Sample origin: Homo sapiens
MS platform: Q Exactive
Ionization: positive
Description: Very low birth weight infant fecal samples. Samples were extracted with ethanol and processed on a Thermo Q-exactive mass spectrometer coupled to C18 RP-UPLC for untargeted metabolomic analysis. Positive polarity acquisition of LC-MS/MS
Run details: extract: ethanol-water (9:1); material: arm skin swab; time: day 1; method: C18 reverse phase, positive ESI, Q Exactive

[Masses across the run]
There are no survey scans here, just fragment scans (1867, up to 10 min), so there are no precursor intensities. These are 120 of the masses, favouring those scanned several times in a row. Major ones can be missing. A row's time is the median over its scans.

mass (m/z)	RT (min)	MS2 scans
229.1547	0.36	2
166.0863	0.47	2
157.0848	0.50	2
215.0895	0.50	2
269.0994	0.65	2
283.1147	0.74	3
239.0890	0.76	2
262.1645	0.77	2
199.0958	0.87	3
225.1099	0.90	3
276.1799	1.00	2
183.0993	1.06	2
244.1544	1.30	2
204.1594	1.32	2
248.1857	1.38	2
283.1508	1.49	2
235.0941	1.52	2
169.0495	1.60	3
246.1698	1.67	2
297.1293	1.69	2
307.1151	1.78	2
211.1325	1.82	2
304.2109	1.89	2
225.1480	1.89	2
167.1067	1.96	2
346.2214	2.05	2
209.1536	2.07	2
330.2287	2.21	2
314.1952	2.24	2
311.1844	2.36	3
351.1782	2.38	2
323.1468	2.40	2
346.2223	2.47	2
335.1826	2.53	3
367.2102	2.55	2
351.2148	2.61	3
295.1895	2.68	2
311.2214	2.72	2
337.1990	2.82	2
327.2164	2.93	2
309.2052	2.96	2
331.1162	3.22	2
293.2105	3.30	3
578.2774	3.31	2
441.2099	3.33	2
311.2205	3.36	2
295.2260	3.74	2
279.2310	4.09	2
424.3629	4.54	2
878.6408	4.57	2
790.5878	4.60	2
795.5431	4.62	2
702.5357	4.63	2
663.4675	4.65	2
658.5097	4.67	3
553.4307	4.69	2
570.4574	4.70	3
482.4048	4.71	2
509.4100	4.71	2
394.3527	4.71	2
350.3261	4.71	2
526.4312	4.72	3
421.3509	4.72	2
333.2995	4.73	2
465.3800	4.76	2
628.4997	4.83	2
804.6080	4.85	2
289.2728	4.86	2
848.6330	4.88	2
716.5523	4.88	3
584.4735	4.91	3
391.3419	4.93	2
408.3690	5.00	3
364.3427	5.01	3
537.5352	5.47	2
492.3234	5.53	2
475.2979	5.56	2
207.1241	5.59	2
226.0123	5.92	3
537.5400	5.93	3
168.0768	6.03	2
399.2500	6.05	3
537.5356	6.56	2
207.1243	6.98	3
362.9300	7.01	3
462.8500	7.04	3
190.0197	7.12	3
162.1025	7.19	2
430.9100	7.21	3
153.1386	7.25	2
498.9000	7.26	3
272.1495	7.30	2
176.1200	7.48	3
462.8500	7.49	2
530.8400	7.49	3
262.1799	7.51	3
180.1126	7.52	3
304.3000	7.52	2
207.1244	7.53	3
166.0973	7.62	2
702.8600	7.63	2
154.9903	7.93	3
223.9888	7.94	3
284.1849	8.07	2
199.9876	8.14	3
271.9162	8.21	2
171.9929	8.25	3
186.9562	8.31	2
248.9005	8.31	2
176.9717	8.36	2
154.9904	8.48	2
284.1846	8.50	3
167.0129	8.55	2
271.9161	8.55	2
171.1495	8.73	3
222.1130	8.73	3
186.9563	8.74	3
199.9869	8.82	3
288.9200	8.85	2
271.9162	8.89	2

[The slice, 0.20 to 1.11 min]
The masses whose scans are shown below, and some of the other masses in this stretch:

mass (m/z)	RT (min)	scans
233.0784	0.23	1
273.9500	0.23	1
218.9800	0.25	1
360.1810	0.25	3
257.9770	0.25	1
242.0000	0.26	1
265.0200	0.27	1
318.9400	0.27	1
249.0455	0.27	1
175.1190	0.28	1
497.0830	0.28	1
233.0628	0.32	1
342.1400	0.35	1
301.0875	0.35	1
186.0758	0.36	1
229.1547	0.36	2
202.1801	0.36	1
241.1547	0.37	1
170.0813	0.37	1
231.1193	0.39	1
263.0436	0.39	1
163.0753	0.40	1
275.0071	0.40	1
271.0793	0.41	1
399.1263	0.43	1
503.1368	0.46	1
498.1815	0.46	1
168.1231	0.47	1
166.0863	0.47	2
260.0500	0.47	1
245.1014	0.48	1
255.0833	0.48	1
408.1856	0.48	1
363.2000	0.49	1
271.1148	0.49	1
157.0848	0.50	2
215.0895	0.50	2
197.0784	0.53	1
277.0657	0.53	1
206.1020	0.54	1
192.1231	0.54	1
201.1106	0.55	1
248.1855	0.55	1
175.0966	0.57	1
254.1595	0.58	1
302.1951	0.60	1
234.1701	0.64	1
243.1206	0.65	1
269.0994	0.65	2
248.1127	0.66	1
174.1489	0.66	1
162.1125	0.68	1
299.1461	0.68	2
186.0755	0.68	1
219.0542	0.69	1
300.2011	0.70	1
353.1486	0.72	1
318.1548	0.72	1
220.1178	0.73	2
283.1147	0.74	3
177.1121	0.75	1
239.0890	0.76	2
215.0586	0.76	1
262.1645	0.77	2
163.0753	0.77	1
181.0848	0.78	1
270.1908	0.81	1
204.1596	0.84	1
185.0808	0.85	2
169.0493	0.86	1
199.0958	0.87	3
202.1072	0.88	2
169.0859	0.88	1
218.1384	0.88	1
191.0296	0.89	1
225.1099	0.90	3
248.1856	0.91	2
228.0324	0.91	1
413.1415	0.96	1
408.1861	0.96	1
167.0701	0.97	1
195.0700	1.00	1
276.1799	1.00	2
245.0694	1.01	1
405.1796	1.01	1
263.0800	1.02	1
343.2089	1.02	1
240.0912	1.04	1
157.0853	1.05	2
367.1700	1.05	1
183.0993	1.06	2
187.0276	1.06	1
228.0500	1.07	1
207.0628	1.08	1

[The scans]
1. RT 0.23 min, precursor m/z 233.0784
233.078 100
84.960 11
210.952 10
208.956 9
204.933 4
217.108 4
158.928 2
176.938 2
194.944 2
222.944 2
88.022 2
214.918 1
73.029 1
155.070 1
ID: Ion formula C11H14NaO4+; adduct and structure open. Another ion of the same compound would help confirm this.

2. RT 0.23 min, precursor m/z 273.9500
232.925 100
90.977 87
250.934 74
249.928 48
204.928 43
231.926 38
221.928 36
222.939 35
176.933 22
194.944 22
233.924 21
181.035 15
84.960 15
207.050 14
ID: Likely inorganic or metal-containing ion.

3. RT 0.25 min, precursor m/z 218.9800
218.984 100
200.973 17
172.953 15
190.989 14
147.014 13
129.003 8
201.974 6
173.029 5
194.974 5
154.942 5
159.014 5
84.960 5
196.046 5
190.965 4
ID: Likely inorganic or metal-containing ion. A better scan would help confirm this.

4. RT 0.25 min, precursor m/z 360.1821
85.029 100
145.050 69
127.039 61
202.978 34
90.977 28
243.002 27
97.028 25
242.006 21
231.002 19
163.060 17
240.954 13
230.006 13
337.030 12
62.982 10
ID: [M+NH4]+ of C20H22O5; a weak lead is Di(propylene glycol) dibenzoate, CC(COCC(C)OC(=O)c1ccccc1)OC(=O)c1ccccc1 or something close to it. Class: Benzene and substituted derivatives. A better scan would help confirm this.
Assigned peaks:
  163.060: C6H11O5+
  145.050: C6H9O4+
  127.039: C6H7O3+
  97.028: C5H5O2+
  85.029: C4H5O2+
Possible structures for C20H22O5 [M+NH4]+ (probability):
  Di(propylene glycol) dibenzoate, CC(COCC(C)OC(=O)c1ccccc1)OC(=O)c1ccccc1, p=0.29
  2-(2-benzoyloxypropoxy)propyl benzoate, CC(COC(=O)c1ccccc1)OCC(C)OC(=O)c1ccccc1, p=0.15
  2-(1-benzoyloxypropan-2-yloxy)propyl benzoate, CC(COC(=O)c1ccccc1)OC(C)COC(=O)c1ccccc1, p=0.08
  3-(3-benzoyloxypropoxy)propyl benzoate, O=C(OCCCOCCCOC(=O)c1ccccc1)c1ccccc1, p=0.04
  not listed, p=0.44

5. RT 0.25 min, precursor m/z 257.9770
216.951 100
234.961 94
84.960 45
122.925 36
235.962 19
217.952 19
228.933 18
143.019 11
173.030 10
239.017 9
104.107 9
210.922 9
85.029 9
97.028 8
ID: Likely inorganic or metal-containing ion. A better scan would help confirm this.

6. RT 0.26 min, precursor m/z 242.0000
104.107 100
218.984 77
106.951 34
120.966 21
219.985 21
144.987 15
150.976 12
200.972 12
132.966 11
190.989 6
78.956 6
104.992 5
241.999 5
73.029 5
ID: Likely inorganic or metal-containing ion.

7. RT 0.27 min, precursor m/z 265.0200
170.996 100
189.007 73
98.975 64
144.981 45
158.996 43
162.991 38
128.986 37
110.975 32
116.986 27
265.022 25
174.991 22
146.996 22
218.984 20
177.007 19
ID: Probably not a sample metabolite as such: calcium adduct ion, CaC11H13O3S+.

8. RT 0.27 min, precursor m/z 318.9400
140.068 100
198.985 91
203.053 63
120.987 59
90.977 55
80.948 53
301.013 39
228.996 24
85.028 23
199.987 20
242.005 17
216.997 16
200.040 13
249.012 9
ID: Likely inorganic or metal-containing ion. A better scan would help confirm this.

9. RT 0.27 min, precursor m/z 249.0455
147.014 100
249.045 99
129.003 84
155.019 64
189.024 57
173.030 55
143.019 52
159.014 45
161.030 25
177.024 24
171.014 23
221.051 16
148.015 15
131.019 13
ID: Losses from the precursor: CO to 221.051, C2H4O2 to 189.024. No confident formula. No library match.

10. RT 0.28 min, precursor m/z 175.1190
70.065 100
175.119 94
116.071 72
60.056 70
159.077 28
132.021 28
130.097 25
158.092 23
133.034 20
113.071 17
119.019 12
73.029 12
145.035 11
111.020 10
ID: [M+H]+ of C6H14N4O2. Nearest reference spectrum Arginine, N=C(N)NCCCC(N)C(=O)O; the fit is partial, so an isomer is as likely.
Assigned peaks:
  175.119: C6H15N4O2+ (precursor)
  158.092: C6H12N3O2+
  130.097: C5H12N3O+
  116.071: C5H10NO2+
  113.071: C5H9N2O+
  70.065: C4H8N+

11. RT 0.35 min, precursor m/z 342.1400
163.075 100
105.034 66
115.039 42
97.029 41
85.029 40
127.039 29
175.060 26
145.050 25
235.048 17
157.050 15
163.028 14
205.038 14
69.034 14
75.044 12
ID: Likely formula C12H20O10 ([M+NH4]+, ion C12H24NO10+).
Assigned peaks:
  175.060: C7H11O5+
  163.075: C10H11O2+
  157.050: C7H9O4+
  145.050: C6H9O4+
  127.039: C6H7O3+
  115.039: C5H7O3+
  105.034: C7H5O+
  97.029: C5H5O2+
  85.029: C4H5O2+
  75.044: C3H7O2+
  69.034: C4H5O+

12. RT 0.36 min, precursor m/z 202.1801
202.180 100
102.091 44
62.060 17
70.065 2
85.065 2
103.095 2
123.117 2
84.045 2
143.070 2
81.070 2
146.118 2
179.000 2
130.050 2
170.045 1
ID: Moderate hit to 4-Hydroxy-1-(2-hydroxyethyl)-2,2,6,6-tetramethylpiperidine, CC1(C)CC(O)CC(C)(C)N1CCO; C11H23NO2 as [M+H]+. The formula is firmer than the structure.
Assigned peaks:
  202.180: C11H24NO2+ (precursor)
  146.118: C7H16NO2+
  123.117: C9H15+
  102.091: C5H12NO+
  85.065: C5H9O+
  81.070: C6H9+
  62.060: C2H8NO+

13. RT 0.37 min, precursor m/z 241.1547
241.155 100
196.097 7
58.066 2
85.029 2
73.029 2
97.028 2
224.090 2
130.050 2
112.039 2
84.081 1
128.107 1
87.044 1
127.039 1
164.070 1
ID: Ion formula probably C12H21N2O3+.
Assigned peaks:
  241.155: C12H21N2O3+ (precursor)
  196.097: C10H14NO3+
  164.070: C9H10NO2+
  130.050: C5H8NO3+
  128.107: C7H14NO+
  127.039: C6H7O3+
  112.039: C5H6NO2+
  97.028: C5H5O2+
  87.044: C4H7O2+
  85.029: C4H5O2+
  84.081: C5H10N+
  73.029: C3H5O2+
  58.066: C3H8N+

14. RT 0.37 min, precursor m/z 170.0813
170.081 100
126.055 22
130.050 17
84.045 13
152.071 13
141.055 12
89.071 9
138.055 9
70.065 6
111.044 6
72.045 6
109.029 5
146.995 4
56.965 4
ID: Ion formula C8H12NO3+; adduct and structure open.
Assigned peaks:
  170.081: C8H12NO3+ (precursor)
  152.071: C8H10NO2+
  141.055: C7H9O3+
  138.055: C7H8NO2+
  130.050: C5H8NO3+
  126.055: C6H8NO2+
  111.044: C6H7O2+
  109.029: C6H5O2+
  84.045: C4H6NO+
  72.045: C3H6NO+
  70.065: C4H8N+
Possible structures for C8H12NO3 [M+H]+ (probability):
  1-(2-hydroxyethyl)-2-methylpyridin-1-ium-3,4-diol, Cc1c(O)c(O)cc[n+]1CCO, p=0.10
  not listed, p=0.90

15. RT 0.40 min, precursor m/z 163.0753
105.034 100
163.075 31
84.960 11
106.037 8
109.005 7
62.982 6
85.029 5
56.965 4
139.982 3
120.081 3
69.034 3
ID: Likely formula C10H10O2 ([M+H]+, ion C10H11O2+).
Assigned peaks:
  163.075: C10H11O2+ (precursor)
  105.034: C7H5O+
  85.029: C4H5O2+
Possible structures (probability):
  CC(C)C(=O)c1ccc(O)c(O)c1 as [M+H-H2O]+, p=0.15
  Allyl benzoate, C=CCOC(=O)c1ccccc1 as [M+H]+, p=0.08
  Benzoylacetone, CC(=O)CC(=O)c1ccccc1 as [M+H]+, p=0.06
  not listed, p=0.71

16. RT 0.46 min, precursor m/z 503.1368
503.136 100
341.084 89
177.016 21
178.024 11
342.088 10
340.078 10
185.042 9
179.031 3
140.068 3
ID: Likely formula C19H28O14 ([M+Na]+, ion C19H28NaO14+).
Assigned peaks:
  503.136: C19H28NaO14+ (precursor)
  341.084: C13H18NaO9+
  340.078: C13H17NaO9+•
  185.042: C6H10NaO5+
  178.024: C7H7NaO4+•
  177.016: C7H6NaO4+
Possible structures for C19H28O14 [M+Na]+ (probability):
  COc1cc(O)cc(OC2OC(CO)C(O)C(O)C2O)c1OC1OC(CO)C(O)C(O)C1O (in silico), p=0.11
  COc1c(OC2OC(CO)C(O)C(O)C2O)ccc(OC2OC(CO)C(O)C(O)C2O)c1O (in silico), p=0.04
  COc1cc(OC2OC(CO)C(O)C(O)C2O)cc(O)c1OC1OC(CO)C(O)C(O)C1O (in silico), p=0.04
  not listed, p=0.81

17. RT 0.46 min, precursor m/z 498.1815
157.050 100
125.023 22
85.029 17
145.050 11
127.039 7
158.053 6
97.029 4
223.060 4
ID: Elutes with scan 16, and together they fit one molecule, C19H28O14, as [M+Na]+ there and [M+NH4]+ here. The ion is then C19H32NO14+.
Assigned peaks:
  223.060: C11H11O5+
  157.050: C7H9O4+
  145.050: C6H9O4+
  127.039: C6H7O3+
  85.029: C4H5O2+

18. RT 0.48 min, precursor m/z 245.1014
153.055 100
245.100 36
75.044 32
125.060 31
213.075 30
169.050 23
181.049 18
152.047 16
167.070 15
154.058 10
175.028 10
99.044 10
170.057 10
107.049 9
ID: Likely formula C11H16O6 ([M+H]+, ion C11H17O6+).
Assigned peaks:
  245.100: C11H17O6+ (precursor)
  213.075: C10H13O5+
  181.049: C9H9O4+
  169.050: C8H9O4+
  167.070: C9H11O3+
  153.055: C8H9O3+
  152.047: C8H8O3+•
  125.060: C7H9O2+
  107.049: C7H7O+
  99.044: C5H7O2+
  75.044: C3H7O2+

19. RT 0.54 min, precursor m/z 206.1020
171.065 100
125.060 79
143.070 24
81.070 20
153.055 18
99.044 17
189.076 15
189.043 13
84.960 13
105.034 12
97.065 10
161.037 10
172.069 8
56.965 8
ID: Likely formula C8H12O5 ([M+NH4]+, ion C8H16NO5+).
Assigned peaks:
  189.076: C8H13O5+
  171.065: C8H11O4+
  153.055: C8H9O3+
  143.070: C7H11O3+
  125.060: C7H9O2+
  105.034: C7H5O+
  99.044: C5H7O2+
  97.065: C6H9O+
  81.070: C6H9+

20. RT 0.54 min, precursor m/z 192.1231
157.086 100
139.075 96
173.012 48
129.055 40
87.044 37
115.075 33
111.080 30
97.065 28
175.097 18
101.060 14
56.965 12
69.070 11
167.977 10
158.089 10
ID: Likely formula C8H14O4 ([M+NH4]+, ion C8H18NO4+).
Assigned peaks:
  175.097: C8H15O4+
  157.086: C8H13O3+
  139.075: C8H11O2+
  129.055: C6H9O3+
  115.075: C6H11O2+
  111.080: C7H11O+
  101.060: C5H9O2+
  97.065: C6H9O+
  87.044: C4H7O2+
  69.070: C5H9+

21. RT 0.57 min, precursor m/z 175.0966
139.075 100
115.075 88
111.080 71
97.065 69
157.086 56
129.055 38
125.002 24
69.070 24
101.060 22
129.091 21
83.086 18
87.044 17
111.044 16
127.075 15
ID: Elutes with scan 20, and together they fit one molecule, C8H14O4, as [M+NH4]+ there and [M+H]+ here. So this ion is probably C8H15O4+.
Assigned peaks:
  157.086: C8H13O3+
  139.075: C8H11O2+
  129.091: C7H13O2+
  129.055: C6H9O3+
  127.075: C7H11O2+
  115.075: C6H11O2+
  111.080: C7H11O+
  111.044: C6H7O2+
  101.060: C5H9O2+
  97.065: C6H9O+
  87.044: C4H7O2+
  83.086: C6H11+
  69.070: C5H9+

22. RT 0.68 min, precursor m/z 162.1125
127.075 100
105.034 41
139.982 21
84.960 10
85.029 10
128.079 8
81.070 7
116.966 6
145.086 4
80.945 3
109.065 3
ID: Likely formula C7H12O3 ([M+NH4]+, ion C7H16NO3+).
Assigned peaks:
  145.086: C7H13O3+
  127.075: C7H11O2+
  85.029: C4H5O2+
  81.070: C6H9+

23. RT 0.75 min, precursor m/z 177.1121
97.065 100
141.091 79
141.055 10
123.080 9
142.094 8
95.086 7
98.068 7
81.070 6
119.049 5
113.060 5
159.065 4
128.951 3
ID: Likely formula C8H16O4 ([M+H]+, ion C8H17O4+).
Assigned peaks:
  141.091: C8H13O2+
  123.080: C8H11O+
  113.060: C6H9O2+
  97.065: C6H9O+
  95.086: C7H11+
  81.070: C6H9+
Possible structures for C8H16O4 [M+H]+ (probability):
  CC(O)C1(O)CCC(O)OC1C (in silico), p=0.18
  2,3-Dihydropyrenophorolic acid, CC(O)CCC(O)CCC(=O)O, p=0.04
  not listed, p=0.78

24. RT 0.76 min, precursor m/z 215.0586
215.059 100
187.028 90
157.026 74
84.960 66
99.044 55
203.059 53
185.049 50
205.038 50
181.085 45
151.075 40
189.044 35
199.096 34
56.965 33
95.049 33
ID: Losses from the precursor: C2H4 to 187.028, CH2O to 185.049. By mass alone: 99.044 C5H7O2+. No confident formula. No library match.

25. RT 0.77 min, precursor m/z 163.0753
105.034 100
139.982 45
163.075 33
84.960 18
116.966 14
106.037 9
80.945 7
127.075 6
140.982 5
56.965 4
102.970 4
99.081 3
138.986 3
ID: Ion formula C10H11O2+; adduct and structure open.
Assigned peaks:
  163.075: C10H11O2+ (precursor)
  105.034: C7H5O+

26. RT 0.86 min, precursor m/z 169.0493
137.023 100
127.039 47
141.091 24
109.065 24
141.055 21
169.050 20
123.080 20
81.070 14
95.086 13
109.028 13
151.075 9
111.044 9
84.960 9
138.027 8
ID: Likely formula C8H8O4 ([M+H]+, ion C8H9O4+).
Assigned peaks:
  169.050: C8H9O4+ (precursor)
  141.055: C7H9O3+
  137.023: C7H5O3+
  127.039: C6H7O3+
  111.044: C6H7O2+
  109.028: C6H5O2+
  81.070: C6H9+

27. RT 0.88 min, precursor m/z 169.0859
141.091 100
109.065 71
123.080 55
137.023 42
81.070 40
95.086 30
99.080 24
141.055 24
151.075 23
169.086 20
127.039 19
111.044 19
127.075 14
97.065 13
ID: Ion formula C9H13O3+; adduct and structure open.
Assigned peaks:
  169.086: C9H13O3+ (precursor)
  151.075: C9H11O2+
  141.091: C8H13O2+
  141.055: C7H9O3+
  127.075: C7H11O2+
  127.039: C6H7O3+
  123.080: C8H11O+
  111.044: C6H7O2+
  109.065: C7H9O+
  99.080: C6H11O+
  97.065: C6H9O+
  95.086: C7H11+
  81.070: C6H9+

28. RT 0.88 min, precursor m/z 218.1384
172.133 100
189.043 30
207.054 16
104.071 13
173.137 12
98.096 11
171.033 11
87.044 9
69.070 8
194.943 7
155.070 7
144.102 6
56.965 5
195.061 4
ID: Ion formula C10H20NO4+; adduct and structure open.
Assigned peaks:
  172.133: C9H18NO2+
  155.070: C8H11O3+
  144.102: C7H14NO2+
  104.071: C4H10NO2+
  98.096: C6H12N+
  87.044: C4H7O2+
  69.070: C5H9+

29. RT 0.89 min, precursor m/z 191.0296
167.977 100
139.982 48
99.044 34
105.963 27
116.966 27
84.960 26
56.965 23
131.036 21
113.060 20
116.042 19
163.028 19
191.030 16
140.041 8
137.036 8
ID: No confident formula. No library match.

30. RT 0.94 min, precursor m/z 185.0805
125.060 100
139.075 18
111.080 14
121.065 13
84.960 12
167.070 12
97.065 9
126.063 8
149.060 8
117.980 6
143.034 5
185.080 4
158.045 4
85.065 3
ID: Ion formula C9H13O4+; adduct and structure open.
Assigned peaks:
  185.080: C9H13O4+ (precursor)
  167.070: C9H11O3+
  149.060: C9H9O2+
  143.034: C6H7O4+
  139.075: C8H11O2+
  125.060: C7H9O2+
  121.065: C8H9O+
  111.080: C7H11O+
  97.065: C6H9O+

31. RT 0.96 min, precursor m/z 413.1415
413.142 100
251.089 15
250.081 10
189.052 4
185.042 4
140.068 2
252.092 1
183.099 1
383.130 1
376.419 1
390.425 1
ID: Likely formula C17H26O10 ([M+Na]+, ion C17H26NaO10+).
Assigned peaks:
  413.142: C17H26NaO10+ (precursor)
  251.089: C11H16NaO5+
  250.081: C11H15NaO5+•
  189.052: C9H10NaO3+
  185.042: C6H10NaO5+
  183.099: C8H16NaO3+
Possible structures for C17H26O10 [M+Na]+ (probability):
  COc1cc(CC(O)CO)cc(OC)c1OC1OC(CO)C(O)C(O)C1O, p=0.48
  not listed, p=0.52

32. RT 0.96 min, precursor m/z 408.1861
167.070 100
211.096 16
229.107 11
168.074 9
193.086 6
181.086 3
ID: Appears at about the same time as scan 31, and the two masses fit one molecule, C17H26O10, as [M+Na]+ there and [M+NH4]+ here. [M+NH4]+ of C17H26O10; a weak lead is COc1cc(CC(O)CO)cc(OC)c1OC1OC(CO)C(O)C(O)C1O or something close to it.
Assigned peaks:
  229.107: C11H17O5+
  211.096: C11H15O4+
  193.086: C11H13O3+
  167.070: C9H11O3+

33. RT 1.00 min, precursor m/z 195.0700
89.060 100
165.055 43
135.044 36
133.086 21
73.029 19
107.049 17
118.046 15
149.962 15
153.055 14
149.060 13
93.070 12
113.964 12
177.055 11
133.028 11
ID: By mass alone: 93.070 C7H9+, 89.060 C4H9O2+, 73.029 C3H5O2+. No confident formula. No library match.

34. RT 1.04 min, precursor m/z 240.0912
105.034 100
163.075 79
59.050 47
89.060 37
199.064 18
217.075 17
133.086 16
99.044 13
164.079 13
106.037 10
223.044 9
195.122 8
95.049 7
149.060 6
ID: By mass alone: 95.049 C6H7O+, 89.060 C4H9O2+, 59.050 C3H7O+. No confident formula. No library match.

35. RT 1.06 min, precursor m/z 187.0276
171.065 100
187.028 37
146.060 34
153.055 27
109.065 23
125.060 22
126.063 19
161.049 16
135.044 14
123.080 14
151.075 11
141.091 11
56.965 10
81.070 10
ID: No confident formula. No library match.

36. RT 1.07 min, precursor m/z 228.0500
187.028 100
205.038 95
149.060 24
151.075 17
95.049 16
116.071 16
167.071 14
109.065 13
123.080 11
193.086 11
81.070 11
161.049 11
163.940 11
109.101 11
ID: By mass alone: 116.071 C5H10NO2+. No confident formula. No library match.

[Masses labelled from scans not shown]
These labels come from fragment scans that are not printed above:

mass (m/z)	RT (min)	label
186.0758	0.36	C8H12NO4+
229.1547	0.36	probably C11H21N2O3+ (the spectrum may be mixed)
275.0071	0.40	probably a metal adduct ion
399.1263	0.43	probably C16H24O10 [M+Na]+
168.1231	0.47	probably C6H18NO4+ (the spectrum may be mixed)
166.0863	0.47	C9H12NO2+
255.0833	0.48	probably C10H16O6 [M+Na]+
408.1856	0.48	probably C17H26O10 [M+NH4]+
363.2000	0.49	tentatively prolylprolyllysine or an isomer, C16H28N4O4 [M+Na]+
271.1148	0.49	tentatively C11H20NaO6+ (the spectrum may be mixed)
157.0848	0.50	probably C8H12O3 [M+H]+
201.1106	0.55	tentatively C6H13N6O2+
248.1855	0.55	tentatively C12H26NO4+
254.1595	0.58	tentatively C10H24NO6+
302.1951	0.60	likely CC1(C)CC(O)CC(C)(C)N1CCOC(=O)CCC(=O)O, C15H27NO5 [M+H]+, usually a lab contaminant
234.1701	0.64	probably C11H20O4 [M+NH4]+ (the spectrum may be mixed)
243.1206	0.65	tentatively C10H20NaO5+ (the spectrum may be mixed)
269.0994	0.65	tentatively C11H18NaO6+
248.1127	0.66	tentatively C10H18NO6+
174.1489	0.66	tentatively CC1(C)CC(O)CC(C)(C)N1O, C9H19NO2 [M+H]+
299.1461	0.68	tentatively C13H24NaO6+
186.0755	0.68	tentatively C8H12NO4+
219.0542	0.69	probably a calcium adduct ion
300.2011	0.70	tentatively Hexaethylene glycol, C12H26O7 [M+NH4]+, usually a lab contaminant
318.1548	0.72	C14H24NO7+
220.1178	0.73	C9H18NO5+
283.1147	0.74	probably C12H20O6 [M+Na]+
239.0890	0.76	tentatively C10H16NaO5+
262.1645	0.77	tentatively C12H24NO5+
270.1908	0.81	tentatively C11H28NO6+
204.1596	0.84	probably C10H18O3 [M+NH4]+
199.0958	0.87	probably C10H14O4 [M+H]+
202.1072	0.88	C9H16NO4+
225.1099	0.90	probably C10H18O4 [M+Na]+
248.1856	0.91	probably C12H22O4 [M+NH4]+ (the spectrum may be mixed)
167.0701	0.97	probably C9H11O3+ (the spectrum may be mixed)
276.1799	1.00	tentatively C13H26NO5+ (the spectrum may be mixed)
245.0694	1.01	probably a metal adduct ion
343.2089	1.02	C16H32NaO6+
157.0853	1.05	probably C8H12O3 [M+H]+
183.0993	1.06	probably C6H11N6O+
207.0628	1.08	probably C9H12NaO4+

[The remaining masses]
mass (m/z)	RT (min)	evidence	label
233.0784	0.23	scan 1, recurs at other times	probably C11H14NaO4+ (perhaps background, or a peak's tail)
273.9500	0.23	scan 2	probably an inorganic or metal-containing ion
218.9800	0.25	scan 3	probably an inorganic or metal-containing ion
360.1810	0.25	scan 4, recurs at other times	tentatively Di(propylene glycol) dibenzoate or an isomer, C20H22O5 [M+NH4]+, usually a lab contaminant (perhaps background, or a peak's tail)
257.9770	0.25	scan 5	probably an inorganic or metal-containing ion
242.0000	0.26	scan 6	probably an inorganic or metal-containing ion
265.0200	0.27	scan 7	probably a calcium adduct ion
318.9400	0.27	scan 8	probably an inorganic or metal-containing ion
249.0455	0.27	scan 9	unassigned
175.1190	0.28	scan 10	tentatively Arginine or an isomer, C6H14N4O2 [M+H]+
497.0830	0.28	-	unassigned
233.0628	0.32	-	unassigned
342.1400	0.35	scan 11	probably C12H20O10 [M+NH4]+
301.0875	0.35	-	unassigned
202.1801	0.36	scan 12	tentatively 4-Hydroxy-1-(2-hydroxyethyl)-2,2,6,6-tetramethylpiperidine or an isomer, C11H23NO2 [M+H]+, usually a lab contaminant
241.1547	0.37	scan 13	tentatively C12H21N2O3+
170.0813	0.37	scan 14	C8H12NO3+
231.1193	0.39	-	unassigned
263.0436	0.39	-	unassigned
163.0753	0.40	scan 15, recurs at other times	probably C10H10O2 [M+H]+ (perhaps background, or a peak's tail)
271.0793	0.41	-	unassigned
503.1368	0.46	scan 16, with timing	probably [M+Na]+ of the molecule that gives 498.1815 (C19H28O14)
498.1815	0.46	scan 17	probably C19H28O14 [M+NH4]+
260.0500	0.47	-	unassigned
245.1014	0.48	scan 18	probably C11H16O6 [M+H]+
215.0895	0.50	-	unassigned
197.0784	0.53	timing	probably [M+Na]+ of the molecule that gives 192.1231 (C8H14O4)
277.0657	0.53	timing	probably [M+2Na-H]+ of the molecule that gives 255.0833 (C10H16O6)
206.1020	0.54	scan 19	probably C8H12O5 [M+NH4]+
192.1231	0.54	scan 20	probably C8H14O4 [M+NH4]+
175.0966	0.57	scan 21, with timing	probably [M+H]+ of the molecule that gives 192.1231 (C8H14O4)
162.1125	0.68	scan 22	probably C7H12O3 [M+NH4]+
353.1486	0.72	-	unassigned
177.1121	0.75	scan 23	probably C8H16O4 [M+H]+
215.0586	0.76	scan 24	unassigned
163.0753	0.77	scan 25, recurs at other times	C10H11O2+ (perhaps background, or a peak's tail)
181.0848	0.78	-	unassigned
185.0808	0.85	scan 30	C9H13O4+
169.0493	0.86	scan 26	probably C8H8O4 [M+H]+
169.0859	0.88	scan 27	C9H13O3+
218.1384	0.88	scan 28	C10H20NO4+
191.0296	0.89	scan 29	unassigned
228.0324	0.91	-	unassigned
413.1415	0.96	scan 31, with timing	probably [M+Na]+ of the molecule that gives 408.1861 (tentatively COc1cc(CC(O)CO)cc(OC)c1OC1OC(CO)C(O)C(O)C1O or an isomer)
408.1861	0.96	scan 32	tentatively COc1cc(CC(O)CO)cc(OC)c1OC1OC(CO)C(O)C(O)C1O or an isomer, C17H26O10 [M+NH4]+
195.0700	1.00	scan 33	unassigned
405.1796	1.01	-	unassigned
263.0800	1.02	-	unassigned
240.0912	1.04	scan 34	unassigned
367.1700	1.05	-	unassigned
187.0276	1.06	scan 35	unassigned
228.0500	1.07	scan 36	unassigned

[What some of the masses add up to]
- At 0.46 min, 2 masses probably come from one molecule, C19H28O14: 498.1815 [M+NH4]+ and 503.1368 [M+Na]+.
- At 0.48 min, 2 masses probably come from one molecule, C10H16O6: 255.0833 [M+Na]+ and 277.0657 [M+2Na-H]+.
- At 0.54 min, 3 masses probably come from one molecule, C8H14O4: 192.1231 [M+NH4]+, 175.0966 [M+H]+ and 197.0784 [M+Na]+.
- At 0.96 min, 2 masses probably come from one molecule, tentatively COc1cc(CC(O)CO)cc(OC)c1OC1OC(CO)C(O)C(O)C1O or an isomer (C17H26O10): 408.1861 [M+NH4]+ and 413.1415 [M+Na]+.